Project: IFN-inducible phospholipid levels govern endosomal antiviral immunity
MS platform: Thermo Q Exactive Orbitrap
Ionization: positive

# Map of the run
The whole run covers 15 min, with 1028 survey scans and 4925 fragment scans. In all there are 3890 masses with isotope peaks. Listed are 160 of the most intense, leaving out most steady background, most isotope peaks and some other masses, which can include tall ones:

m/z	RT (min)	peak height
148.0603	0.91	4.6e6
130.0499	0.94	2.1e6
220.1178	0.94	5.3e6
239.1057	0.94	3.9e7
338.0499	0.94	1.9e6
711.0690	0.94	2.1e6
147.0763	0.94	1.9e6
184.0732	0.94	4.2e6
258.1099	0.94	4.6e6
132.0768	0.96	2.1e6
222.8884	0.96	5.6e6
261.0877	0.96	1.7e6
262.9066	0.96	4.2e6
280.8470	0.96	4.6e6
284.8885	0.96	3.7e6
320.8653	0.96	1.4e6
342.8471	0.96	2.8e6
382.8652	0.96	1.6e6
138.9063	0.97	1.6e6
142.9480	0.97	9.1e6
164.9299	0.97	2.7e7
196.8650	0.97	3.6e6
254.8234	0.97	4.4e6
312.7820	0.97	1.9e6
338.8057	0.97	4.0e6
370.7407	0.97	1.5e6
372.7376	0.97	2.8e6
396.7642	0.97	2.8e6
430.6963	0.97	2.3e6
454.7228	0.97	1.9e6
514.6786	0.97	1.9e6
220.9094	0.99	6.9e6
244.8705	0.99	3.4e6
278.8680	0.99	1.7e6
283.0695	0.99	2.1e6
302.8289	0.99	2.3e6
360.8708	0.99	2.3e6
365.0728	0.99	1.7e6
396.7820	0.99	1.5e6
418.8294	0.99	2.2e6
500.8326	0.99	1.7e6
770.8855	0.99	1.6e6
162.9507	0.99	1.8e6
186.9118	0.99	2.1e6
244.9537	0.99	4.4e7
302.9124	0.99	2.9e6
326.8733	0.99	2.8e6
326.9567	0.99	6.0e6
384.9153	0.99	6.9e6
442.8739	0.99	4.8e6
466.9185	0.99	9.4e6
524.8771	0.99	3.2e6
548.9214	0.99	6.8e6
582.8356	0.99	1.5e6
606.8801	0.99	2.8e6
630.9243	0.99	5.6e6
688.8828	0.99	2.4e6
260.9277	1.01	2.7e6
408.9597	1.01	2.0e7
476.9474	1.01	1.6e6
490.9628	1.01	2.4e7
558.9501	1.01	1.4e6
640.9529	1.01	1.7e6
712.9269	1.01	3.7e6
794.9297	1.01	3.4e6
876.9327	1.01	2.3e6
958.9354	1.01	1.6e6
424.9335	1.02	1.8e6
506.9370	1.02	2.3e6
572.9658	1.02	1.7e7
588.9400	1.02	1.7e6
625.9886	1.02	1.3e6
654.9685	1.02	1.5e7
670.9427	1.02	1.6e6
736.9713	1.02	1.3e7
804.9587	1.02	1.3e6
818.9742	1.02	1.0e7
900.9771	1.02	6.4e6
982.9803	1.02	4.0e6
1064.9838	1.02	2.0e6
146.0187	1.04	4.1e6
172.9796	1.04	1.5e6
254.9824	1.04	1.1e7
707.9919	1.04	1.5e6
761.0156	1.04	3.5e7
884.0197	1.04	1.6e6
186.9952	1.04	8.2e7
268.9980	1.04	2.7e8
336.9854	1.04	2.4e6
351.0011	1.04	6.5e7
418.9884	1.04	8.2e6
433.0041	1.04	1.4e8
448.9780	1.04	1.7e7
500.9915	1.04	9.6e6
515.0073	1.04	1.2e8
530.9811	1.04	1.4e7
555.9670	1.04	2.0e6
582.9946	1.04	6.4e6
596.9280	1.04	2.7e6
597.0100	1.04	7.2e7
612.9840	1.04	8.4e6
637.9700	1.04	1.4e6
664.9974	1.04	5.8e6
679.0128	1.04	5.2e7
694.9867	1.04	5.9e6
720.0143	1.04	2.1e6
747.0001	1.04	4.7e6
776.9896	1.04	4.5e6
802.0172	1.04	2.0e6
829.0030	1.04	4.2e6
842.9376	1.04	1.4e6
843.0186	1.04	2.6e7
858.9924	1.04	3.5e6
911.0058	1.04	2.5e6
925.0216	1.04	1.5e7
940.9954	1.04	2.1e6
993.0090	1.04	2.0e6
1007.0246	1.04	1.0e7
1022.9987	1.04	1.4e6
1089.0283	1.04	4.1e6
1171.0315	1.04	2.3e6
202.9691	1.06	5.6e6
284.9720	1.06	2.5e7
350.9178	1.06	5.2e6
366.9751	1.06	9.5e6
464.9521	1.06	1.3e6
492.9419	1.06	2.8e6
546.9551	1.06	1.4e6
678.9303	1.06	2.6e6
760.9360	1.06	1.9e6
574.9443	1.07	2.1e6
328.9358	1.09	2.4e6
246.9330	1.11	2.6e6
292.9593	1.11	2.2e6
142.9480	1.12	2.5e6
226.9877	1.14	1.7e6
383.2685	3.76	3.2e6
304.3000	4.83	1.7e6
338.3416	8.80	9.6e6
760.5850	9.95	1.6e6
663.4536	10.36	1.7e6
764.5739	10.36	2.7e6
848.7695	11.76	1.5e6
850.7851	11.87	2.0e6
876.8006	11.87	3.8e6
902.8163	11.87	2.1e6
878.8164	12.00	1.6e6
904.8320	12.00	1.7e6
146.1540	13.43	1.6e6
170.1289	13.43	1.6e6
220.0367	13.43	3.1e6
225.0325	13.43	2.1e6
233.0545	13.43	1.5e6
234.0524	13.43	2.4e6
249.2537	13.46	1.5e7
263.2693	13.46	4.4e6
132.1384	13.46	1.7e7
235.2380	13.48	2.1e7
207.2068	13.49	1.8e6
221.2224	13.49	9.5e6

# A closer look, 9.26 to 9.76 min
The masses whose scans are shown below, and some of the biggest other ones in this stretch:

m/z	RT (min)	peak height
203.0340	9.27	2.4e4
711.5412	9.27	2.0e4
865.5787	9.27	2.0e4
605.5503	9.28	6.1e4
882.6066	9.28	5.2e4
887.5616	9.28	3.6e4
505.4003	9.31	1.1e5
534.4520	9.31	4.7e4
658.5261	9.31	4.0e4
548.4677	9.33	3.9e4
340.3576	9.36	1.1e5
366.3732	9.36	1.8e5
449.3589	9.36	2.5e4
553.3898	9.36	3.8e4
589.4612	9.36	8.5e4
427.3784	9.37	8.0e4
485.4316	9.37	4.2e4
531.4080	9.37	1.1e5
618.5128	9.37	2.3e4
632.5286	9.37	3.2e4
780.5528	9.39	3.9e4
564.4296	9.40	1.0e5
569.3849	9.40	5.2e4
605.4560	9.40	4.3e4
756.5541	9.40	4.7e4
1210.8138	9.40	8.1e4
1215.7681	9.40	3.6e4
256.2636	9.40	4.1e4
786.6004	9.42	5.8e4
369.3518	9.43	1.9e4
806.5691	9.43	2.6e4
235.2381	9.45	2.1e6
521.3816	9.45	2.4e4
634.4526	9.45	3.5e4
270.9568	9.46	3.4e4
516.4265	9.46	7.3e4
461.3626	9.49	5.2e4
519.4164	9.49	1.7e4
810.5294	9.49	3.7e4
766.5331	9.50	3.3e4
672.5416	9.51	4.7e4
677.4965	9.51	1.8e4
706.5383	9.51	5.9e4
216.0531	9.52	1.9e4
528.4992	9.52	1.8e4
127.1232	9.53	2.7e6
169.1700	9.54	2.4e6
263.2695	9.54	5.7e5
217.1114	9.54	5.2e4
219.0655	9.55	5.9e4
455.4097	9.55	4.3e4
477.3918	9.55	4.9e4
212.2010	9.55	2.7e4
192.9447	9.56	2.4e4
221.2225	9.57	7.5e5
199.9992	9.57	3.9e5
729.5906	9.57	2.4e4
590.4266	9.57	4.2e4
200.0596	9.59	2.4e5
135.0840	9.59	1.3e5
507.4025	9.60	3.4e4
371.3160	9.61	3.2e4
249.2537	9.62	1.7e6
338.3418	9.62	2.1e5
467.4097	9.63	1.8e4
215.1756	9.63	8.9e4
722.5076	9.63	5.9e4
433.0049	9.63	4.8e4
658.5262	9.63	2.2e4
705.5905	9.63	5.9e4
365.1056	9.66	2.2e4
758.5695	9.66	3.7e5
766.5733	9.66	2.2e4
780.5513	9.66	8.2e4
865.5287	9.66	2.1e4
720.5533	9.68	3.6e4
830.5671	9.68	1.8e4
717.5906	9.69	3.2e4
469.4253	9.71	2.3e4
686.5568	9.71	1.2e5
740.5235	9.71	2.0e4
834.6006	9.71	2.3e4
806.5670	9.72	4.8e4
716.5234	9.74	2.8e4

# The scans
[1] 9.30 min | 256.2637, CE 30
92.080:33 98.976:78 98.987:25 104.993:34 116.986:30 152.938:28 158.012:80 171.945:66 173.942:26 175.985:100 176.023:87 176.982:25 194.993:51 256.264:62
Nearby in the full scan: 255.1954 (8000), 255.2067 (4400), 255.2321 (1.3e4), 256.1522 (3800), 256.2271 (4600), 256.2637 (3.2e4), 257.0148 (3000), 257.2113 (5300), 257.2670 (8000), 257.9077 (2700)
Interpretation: No formula scored well. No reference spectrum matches.

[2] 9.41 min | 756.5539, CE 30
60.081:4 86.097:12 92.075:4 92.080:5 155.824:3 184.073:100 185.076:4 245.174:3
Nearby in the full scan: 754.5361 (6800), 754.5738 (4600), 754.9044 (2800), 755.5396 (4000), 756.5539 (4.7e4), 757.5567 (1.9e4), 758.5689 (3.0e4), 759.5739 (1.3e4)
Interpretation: phosphatidylcholine; PC 34:3; C42H78NO8P; [M+H]+.
Peak assignments:
184.073: C5H15NO4P+
86.097: C5H12N+

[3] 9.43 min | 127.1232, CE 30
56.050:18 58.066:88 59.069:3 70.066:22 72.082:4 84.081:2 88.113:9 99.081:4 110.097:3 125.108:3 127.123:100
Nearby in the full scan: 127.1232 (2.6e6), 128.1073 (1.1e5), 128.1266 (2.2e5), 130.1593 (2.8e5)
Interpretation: C7H15N2+; most likely C7H14N2 as [M+H]+. No structure assigned.
Peak assignments:
127.123: precursor
88.113: C5H14N+ loss of C2HN
72.082: C4H10N+ loss of C3H5N
70.066: C4H8N+ loss of C3H7N
58.066: C3H8N+ loss of C4H7N
56.050: C3H6N+ loss of C4H9N

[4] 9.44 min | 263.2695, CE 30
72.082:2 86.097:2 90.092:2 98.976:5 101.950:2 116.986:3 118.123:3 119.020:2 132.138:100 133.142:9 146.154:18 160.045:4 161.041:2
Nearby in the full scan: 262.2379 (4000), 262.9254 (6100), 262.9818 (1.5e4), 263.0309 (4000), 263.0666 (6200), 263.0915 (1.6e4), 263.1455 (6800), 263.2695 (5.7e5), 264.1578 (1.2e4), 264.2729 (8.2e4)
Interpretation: C14H35N2O2+; most likely C7H17NO as [2M+H]+. No structure assigned. Another ion of the same compound would help confirm this.
Peak assignments:
146.154: C8H20NO+
132.138: C7H18NO+

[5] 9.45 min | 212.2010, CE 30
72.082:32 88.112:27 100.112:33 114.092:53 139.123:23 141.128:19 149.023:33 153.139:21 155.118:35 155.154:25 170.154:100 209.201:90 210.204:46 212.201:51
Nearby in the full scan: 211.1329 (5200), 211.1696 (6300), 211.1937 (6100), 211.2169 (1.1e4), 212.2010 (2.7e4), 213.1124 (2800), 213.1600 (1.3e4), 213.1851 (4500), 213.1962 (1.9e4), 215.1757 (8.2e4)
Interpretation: C13H26NO+; most likely C13H25NO as [M+H]+. No structure assigned.

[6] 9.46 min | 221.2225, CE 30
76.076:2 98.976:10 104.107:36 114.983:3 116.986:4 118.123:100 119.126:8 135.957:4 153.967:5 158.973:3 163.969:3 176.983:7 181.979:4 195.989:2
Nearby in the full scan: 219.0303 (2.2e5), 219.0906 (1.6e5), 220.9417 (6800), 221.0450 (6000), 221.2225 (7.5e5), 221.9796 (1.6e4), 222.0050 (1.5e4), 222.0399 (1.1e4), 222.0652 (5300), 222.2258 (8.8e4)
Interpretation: Low-mass fragments fit 118.123 C6H16NO+, 104.107 C5H14NO+. Commonly read as 104.107 (choline), though other structures fit. No formula scored well. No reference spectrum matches.

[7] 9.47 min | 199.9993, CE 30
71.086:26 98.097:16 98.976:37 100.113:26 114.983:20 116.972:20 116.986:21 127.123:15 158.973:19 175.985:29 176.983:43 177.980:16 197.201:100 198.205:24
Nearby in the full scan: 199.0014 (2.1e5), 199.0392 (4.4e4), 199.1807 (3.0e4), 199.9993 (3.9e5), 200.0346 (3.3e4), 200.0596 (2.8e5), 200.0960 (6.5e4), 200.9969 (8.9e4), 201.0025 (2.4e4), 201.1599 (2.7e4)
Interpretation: No formula scored well. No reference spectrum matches. The spectrum may be mixed.

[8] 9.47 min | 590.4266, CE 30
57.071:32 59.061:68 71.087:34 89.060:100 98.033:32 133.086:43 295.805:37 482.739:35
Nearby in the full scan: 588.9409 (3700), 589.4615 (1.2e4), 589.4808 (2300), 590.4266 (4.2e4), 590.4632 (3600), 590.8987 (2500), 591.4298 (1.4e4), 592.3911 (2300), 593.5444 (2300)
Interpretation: C31H60NO9+; most likely C31H56O9 as [M+NH4]+. No structure assigned. This scan alone may not settle the call.
Ranked candidates for C31H56O9 [M+NH4]+:
CCCCCCCCCc1ccc(OCCOCCOCCOCCOCCOCCOCCOCCO)cc1 0.34
something else 0.66
Peak assignments:
71.087: C5H11+
57.071: C4H9+

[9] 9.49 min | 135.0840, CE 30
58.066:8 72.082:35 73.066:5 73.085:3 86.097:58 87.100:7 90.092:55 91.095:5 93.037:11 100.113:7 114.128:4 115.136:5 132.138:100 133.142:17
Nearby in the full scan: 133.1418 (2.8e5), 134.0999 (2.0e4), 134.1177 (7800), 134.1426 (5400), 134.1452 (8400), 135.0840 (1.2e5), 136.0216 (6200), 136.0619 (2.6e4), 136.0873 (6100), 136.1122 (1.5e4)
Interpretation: Precursor loses C3H6 to 93.037. No formula scored well. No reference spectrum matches.

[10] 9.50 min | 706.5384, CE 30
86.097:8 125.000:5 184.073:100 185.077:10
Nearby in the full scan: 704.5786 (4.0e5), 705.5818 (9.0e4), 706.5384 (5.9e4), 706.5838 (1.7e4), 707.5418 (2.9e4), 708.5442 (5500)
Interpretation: Lipid: PC 30:0 (C38H76NO8P, [M+H]+).
Peak assignments:
184.073: C5H15NO4P+
125.000: C2H6O4P+
86.097: C5H12N+

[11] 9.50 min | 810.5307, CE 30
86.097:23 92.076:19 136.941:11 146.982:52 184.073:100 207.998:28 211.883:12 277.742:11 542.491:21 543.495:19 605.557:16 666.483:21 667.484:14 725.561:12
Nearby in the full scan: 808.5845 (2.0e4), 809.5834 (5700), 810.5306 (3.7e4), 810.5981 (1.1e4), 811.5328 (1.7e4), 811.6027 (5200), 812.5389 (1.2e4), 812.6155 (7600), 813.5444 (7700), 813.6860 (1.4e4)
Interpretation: Low-mass fragments fit 86.097 C5H12N+. No formula scored well. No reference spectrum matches.

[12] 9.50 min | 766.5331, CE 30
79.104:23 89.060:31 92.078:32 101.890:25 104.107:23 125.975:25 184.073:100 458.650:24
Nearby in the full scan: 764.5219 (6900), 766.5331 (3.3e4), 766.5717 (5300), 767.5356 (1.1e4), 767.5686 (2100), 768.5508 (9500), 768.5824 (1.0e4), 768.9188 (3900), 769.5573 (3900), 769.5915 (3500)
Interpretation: Ion formula probably C41H78NNaO8P+. Likely class: Glycerophospholipids. Another ion of the same compound would help confirm this.
Peak assignments:
104.107: C5H14NO+

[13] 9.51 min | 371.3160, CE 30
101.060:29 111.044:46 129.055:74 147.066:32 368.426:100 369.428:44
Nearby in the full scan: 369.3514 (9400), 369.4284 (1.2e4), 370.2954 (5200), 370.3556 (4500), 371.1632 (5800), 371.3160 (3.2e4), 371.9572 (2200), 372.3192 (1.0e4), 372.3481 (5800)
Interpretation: The ion is C22H43O4+.
Peak assignments:
147.066: C6H11O4+
129.055: C6H9O3+
111.044: C6H7O2+
101.060: C5H9O2+

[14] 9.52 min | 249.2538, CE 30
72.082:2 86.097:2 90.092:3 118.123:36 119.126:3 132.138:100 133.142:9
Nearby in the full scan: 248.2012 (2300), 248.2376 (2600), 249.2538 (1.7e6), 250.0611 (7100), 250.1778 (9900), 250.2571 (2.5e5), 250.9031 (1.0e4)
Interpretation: Low-mass fragments fit 132.138 C7H18NO+, 118.123 C6H16NO+. No formula scored well. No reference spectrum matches.

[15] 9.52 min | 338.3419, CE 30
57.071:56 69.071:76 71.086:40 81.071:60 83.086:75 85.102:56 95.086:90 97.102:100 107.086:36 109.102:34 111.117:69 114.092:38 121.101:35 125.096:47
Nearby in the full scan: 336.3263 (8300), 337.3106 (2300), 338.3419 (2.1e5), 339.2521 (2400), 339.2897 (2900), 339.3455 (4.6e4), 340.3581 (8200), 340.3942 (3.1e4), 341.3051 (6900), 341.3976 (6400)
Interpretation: Probably FA 22:1 amide, C22H43NO, as [M+H]+.
Peak assignments:
125.096: C8H13O+
121.101: C9H13+
114.092: C6H12NO+
111.117: C8H15+
109.102: C8H13+
107.086: C8H11+
97.102: C7H13+
95.086: C7H11+
85.102: C6H13+
83.086: C6H11+
81.071: C6H9+
71.086: C5H11+
69.071: C5H9+
57.071: C4H9+

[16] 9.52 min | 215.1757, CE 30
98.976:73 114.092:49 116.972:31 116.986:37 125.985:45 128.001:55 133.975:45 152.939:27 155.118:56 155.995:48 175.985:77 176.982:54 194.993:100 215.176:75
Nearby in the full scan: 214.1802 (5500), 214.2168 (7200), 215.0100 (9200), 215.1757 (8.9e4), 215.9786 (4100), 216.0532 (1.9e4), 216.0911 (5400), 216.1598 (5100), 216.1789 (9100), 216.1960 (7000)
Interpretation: Ion formula probably C11H23N2O2+. This spectrum alone may not be enough to confirm it. Some main peaks are unassigned, so the spectrum may be mixed.

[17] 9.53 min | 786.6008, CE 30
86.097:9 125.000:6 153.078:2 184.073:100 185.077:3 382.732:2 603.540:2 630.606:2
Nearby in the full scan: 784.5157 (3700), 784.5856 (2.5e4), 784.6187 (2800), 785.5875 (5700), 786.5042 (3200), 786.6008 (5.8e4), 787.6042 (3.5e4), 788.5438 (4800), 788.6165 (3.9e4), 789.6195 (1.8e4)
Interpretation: PC 36:2, C44H84NO8P, [M+H]+; phosphatidylcholine by its class-specific fragments.
Peak assignments:
184.073: C5H15NO4P+
125.000: C2H6O4P+
86.097: C5H12N+

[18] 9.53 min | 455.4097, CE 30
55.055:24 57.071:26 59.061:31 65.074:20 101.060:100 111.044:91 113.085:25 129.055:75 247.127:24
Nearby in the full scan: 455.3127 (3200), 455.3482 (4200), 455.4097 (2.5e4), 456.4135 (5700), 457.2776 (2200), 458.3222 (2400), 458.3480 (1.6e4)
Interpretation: C28H55O4+; most likely C28H54O4 as [M+H]+. No structure assigned.
Ranked candidates for C28H54O4 [M+H]+:
6-docosoxy-6-oxohexanoic acid, CCCCCCCCCCCCCCCCCCCCCCOC(=O)CCCCC(=O)O 0.28
diundecyl hexanedioate, CCCCCCCCCCCOC(=O)CCCCC(=O)OCCCCCCCCCCC 0.05
1-O-octyl 6-O-tetradecyl hexanedioate, CCCCCCCCCCCCCCOC(=O)CCCCC(=O)OCCCCCCCC 0.04
something else 0.63
Peak assignments:
129.055: C6H9O3+
111.044: C6H7O2+
101.060: C5H9O2+
57.071: C4H9+
55.055: C4H7+

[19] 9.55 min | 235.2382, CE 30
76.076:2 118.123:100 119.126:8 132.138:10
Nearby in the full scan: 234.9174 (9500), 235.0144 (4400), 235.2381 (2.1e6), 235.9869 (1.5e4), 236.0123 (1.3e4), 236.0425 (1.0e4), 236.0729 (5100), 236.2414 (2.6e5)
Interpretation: Ion formula probably C12H31N2O2+. This spectrum alone may not be enough to confirm it.
Peak assignments:
132.138: C7H18NO+
118.123: C6H16NO+

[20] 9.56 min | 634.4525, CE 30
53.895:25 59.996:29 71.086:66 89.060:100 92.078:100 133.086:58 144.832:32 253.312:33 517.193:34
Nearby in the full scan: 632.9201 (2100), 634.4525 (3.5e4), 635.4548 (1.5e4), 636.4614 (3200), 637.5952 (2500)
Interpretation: The ion is C33H64NO10+. Some main peaks are unassigned, so the spectrum may be mixed.

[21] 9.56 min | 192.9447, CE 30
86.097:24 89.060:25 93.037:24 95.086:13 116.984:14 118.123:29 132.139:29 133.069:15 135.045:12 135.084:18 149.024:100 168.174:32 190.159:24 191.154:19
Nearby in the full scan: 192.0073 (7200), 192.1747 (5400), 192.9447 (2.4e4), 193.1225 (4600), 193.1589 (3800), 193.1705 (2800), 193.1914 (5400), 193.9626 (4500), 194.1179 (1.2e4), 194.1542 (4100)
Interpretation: No formula scored well. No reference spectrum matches. The spectrum may be mixed.

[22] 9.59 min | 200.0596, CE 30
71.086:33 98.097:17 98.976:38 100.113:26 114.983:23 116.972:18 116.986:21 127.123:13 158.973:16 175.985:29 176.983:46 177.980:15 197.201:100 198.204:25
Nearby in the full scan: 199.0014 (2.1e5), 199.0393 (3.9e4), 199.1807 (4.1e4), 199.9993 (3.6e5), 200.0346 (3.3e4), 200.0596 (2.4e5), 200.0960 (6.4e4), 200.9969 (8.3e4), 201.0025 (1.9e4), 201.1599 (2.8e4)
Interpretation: No formula scored well. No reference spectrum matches. The spectrum may be mixed.

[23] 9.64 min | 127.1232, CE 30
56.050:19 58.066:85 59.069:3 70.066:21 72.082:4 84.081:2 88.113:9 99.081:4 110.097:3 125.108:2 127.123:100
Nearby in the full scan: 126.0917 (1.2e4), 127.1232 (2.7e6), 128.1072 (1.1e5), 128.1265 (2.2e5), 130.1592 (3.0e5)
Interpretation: C7H15N2+; most likely C7H14N2 as [M+H]+. No structure assigned.
Peak assignments:
127.123: precursor
88.113: C5H14N+ loss of C2HN
72.082: C4H10N+ loss of C3H5N
70.066: C4H8N+ loss of C3H7N
58.066: C3H8N+ loss of C4H7N
56.050: C3H6N+ loss of C4H9N

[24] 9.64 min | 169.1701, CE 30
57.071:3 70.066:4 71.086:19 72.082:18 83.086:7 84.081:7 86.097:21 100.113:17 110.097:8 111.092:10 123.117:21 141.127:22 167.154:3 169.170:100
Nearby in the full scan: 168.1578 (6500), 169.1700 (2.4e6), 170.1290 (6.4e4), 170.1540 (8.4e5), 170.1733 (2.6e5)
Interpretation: Ion formula probably C10H21N2+.
Peak assignments:
169.170: precursor
123.117: C9H15+ loss of CH6N2
111.092: C6H11N2+ loss of C4H10
110.097: C7H12N+ loss of C3H9N
100.113: C6H14N+ loss of C4H7N
86.097: C5H12N+ loss of C5H9N
84.081: C5H10N+ loss of C5H11N
83.086: C6H11+ loss of C4H10N2
72.082: C4H10N+ loss of C6H11N
71.086: C5H11+ loss of C5H10N2
70.066: C4H8N+ loss of C6H13N
57.071: C4H9+

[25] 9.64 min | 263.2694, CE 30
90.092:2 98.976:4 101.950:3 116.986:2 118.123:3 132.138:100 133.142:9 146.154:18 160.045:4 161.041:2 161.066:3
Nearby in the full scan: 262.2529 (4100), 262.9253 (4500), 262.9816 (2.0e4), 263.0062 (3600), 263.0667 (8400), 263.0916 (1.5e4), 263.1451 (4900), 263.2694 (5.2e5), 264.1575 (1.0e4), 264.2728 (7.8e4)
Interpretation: C14H35N2O2+; most likely C7H17NO as [2M+H]+. No structure assigned. Likely class: Organonitrogen compounds. Another ion of the same compound would help confirm this.
Peak assignments:
146.154: C8H20NO+
132.138: C7H18NO+

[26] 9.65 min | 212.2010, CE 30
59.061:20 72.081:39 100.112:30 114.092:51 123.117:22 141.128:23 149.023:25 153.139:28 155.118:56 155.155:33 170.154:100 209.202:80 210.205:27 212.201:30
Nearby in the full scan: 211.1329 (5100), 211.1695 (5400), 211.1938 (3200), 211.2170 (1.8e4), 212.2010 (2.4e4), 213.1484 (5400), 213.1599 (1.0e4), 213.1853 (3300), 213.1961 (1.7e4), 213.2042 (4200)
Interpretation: C13H26NO+; most likely C13H25NO as [M+H]+. No structure assigned.

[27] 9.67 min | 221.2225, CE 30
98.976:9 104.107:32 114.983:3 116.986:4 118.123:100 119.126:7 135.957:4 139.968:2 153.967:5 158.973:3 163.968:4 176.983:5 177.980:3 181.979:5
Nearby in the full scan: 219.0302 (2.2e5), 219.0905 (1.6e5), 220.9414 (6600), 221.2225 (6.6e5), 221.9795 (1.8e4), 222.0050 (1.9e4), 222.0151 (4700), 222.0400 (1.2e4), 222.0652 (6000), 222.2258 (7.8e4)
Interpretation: Low-mass fragments fit 118.123 C6H16NO+, 104.107 C5H14NO+. Commonly read as 104.107 (choline), though other structures fit. No formula scored well. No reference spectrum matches.

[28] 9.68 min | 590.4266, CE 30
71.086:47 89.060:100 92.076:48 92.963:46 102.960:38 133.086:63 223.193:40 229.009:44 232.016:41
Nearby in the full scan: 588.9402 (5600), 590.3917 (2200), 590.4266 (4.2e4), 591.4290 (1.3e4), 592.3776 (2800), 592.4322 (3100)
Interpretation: Ion formula probably C31H60NO9+.
Peak assignments:
71.086: C5H11+

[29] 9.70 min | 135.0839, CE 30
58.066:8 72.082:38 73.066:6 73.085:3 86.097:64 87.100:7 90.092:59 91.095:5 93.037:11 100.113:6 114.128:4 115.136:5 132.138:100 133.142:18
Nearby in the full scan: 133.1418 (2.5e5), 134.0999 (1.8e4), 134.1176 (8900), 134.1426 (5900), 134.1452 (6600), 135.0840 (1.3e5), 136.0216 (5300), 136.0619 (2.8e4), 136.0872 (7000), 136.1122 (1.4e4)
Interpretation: Precursor loses C3H6 to 93.037. Low-mass fragments fit 73.066 C4H9O+, 72.082 C4H10N+. No formula scored well. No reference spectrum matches.

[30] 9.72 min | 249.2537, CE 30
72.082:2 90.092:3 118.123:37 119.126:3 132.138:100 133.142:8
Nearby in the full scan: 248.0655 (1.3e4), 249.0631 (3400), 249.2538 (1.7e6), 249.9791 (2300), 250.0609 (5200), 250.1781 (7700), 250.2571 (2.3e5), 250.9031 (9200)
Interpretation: Low-mass fragments fit 132.138 C7H18NO+, 118.123 C6H16NO+. No formula scored well. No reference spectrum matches.

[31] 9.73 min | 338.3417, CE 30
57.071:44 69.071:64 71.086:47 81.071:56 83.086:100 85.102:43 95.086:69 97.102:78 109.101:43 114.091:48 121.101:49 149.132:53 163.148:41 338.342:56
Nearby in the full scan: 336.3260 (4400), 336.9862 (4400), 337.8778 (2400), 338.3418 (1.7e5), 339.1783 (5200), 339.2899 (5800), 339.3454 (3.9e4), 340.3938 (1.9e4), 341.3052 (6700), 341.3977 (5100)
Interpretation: Probably FA 22:1 amide, C22H43NO, as [M+H]+.
Peak assignments:
338.342: precursor
163.148: C12H19+
149.132: C11H17+
121.101: C9H13+
114.091: C6H12NO+
109.101: C8H13+
97.102: C7H13+
95.086: C7H11+
85.102: C6H13+
83.086: C6H11+
81.071: C6H9+
71.086: C5H11+
69.071: C5H9+
57.071: C4H9+

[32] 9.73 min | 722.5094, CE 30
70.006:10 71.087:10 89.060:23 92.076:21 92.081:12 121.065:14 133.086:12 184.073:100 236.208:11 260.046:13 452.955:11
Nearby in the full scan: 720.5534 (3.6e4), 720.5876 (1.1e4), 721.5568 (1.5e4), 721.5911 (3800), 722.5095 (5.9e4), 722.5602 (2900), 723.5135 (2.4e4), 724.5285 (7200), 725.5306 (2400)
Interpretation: The ion is C41H73NO7P+. Likely class: Glycerophospholipids. This scan alone may not settle the call.
Peak assignments:
260.046: C10H13O6P+•
184.073: C5H15NO4P+
121.065: C8H9O+
71.087: C5H11+

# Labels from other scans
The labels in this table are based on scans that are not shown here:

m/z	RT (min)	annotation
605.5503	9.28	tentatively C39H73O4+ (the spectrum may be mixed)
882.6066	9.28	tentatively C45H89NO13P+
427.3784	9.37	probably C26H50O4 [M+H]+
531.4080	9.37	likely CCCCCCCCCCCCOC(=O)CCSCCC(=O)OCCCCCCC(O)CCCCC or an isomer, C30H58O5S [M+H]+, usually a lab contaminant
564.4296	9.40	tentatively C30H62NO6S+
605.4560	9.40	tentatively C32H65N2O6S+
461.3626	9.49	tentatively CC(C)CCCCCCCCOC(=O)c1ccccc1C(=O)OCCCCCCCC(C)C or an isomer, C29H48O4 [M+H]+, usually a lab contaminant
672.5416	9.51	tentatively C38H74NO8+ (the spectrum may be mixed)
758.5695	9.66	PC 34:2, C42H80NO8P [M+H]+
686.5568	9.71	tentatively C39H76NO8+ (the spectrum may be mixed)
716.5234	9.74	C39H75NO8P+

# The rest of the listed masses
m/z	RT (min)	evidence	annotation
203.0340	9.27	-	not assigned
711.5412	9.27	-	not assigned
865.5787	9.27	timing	probably [M+H]+ of the molecule that gives 882.6066 (tentatively C45H85O13P)
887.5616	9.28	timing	probably [M+Na]+ of the molecule that gives 882.6066 (tentatively C45H85O13P)
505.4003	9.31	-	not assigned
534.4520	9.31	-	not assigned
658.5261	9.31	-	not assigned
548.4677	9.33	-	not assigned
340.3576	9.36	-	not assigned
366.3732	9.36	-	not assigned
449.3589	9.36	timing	probably [M+Na]+ of the molecule that gives 427.3784 (C26H50O4)
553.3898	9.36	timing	probably [M+Na]+ of the molecule that gives 531.4080 (likely CCCCCCCCCCCCOC(=O)CCSCCC(=O)OCCCCCCC(O)CCCCC or an isomer), usually a lab contaminant
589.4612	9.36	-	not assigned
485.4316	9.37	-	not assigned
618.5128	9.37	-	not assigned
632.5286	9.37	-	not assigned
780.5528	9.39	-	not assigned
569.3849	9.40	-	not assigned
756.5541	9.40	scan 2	PC 34:3, C42H78NO8P [M+H]+
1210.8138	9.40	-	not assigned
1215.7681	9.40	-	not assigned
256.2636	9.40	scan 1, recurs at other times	not assigned (perhaps background, or a peak's tail)
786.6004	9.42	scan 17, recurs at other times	PC 36:2, C44H84NO8P [M+H]+ (perhaps background, or a peak's tail)
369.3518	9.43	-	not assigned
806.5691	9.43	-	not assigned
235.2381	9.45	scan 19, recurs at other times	tentatively C12H31N2O2+ (perhaps background, or a peak's tail)
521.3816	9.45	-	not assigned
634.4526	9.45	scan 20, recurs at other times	probably C33H64NO10+ (the spectrum may be mixed) (perhaps background, or a peak's tail)
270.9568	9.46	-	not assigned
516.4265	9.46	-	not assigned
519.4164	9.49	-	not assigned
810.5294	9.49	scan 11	not assigned
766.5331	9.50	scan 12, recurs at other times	tentatively C41H78NNaO8P+ (perhaps background, or a peak's tail)
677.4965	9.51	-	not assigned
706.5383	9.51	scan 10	PC 30:0, C38H76NO8P [M+H]+
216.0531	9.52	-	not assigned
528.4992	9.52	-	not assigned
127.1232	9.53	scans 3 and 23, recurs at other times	probably C7H14N2 [M+H]+ (perhaps background, or a peak's tail)
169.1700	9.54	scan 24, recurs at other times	tentatively C10H21N2+ (perhaps background, or a peak's tail)
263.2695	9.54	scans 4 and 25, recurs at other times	probably C7H17NO [2M+H]+ (perhaps background, or a peak's tail)
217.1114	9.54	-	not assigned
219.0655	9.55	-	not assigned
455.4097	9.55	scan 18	probably C28H54O4 [M+H]+
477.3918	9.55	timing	probably [M+Na]+ of the molecule that gives 455.4097 (C28H54O4)
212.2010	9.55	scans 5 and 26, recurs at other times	probably C13H25NO [M+H]+ (perhaps background, or a peak's tail)
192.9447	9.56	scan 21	not assigned
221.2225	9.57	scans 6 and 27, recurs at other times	not assigned (perhaps background, or a peak's tail)
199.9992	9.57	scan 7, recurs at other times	not assigned (perhaps background, or a peak's tail)
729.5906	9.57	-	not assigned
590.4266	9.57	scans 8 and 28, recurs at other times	probably C31H56O9 [M+NH4]+ (perhaps background, or a peak's tail)
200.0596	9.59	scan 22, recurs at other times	not assigned (perhaps background, or a peak's tail)
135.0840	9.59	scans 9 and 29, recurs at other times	not assigned (perhaps background, or a peak's tail)
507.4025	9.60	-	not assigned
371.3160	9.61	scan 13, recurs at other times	C22H43O4+ (perhaps background, or a peak's tail)
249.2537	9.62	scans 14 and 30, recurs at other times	not assigned (perhaps background, or a peak's tail)
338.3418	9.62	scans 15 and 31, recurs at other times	likely FA 22:1 amide, C22H43NO [M+H]+, usually a lab contaminant (perhaps background, or a peak's tail)
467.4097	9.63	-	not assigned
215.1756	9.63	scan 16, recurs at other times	tentatively C11H23N2O2+ (the spectrum may be mixed) (perhaps background, or a peak's tail)
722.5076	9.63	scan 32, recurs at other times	probably C41H73NO7P+ (perhaps background, or a peak's tail)
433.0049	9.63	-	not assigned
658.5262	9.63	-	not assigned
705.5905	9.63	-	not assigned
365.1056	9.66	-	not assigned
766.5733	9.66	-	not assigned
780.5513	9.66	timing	probably [M+Na]+ of the molecule that gives 758.5695 (PC 34:2)
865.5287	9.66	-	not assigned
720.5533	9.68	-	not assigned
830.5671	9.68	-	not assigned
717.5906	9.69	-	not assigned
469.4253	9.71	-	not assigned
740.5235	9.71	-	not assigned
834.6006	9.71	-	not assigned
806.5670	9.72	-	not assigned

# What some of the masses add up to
- At 9.28 min, 3 masses probably come from one molecule, C45H85O13P: 882.6066 [M+NH4]+, 865.5787 [M+H]+ and 887.5616 [M+Na]+.
- At 9.37 min, 2 masses probably come from one molecule, likely CCCCCCCCCCCCOC(=O)CCSCCC(=O)OCCCCCCC(O)CCCCC or an isomer (C30H58O5S), usually a lab contaminant: 531.4080 [M+H]+ and 553.3898 [M+Na]+.
- At 9.37 min, 2 masses probably come from one molecule, C26H50O4: 427.3784 [M+H]+ and 449.3589 [M+Na]+.
- At 9.55 min, 2 masses probably come from one molecule, C28H54O4: 455.4097 [M+H]+ and 477.3918 [M+Na]+.
- At 9.66 min, 2 masses probably come from one molecule, PC 34:2 (C42H80NO8P): 758.5695 [M+H]+ and 780.5513 [M+Na]+.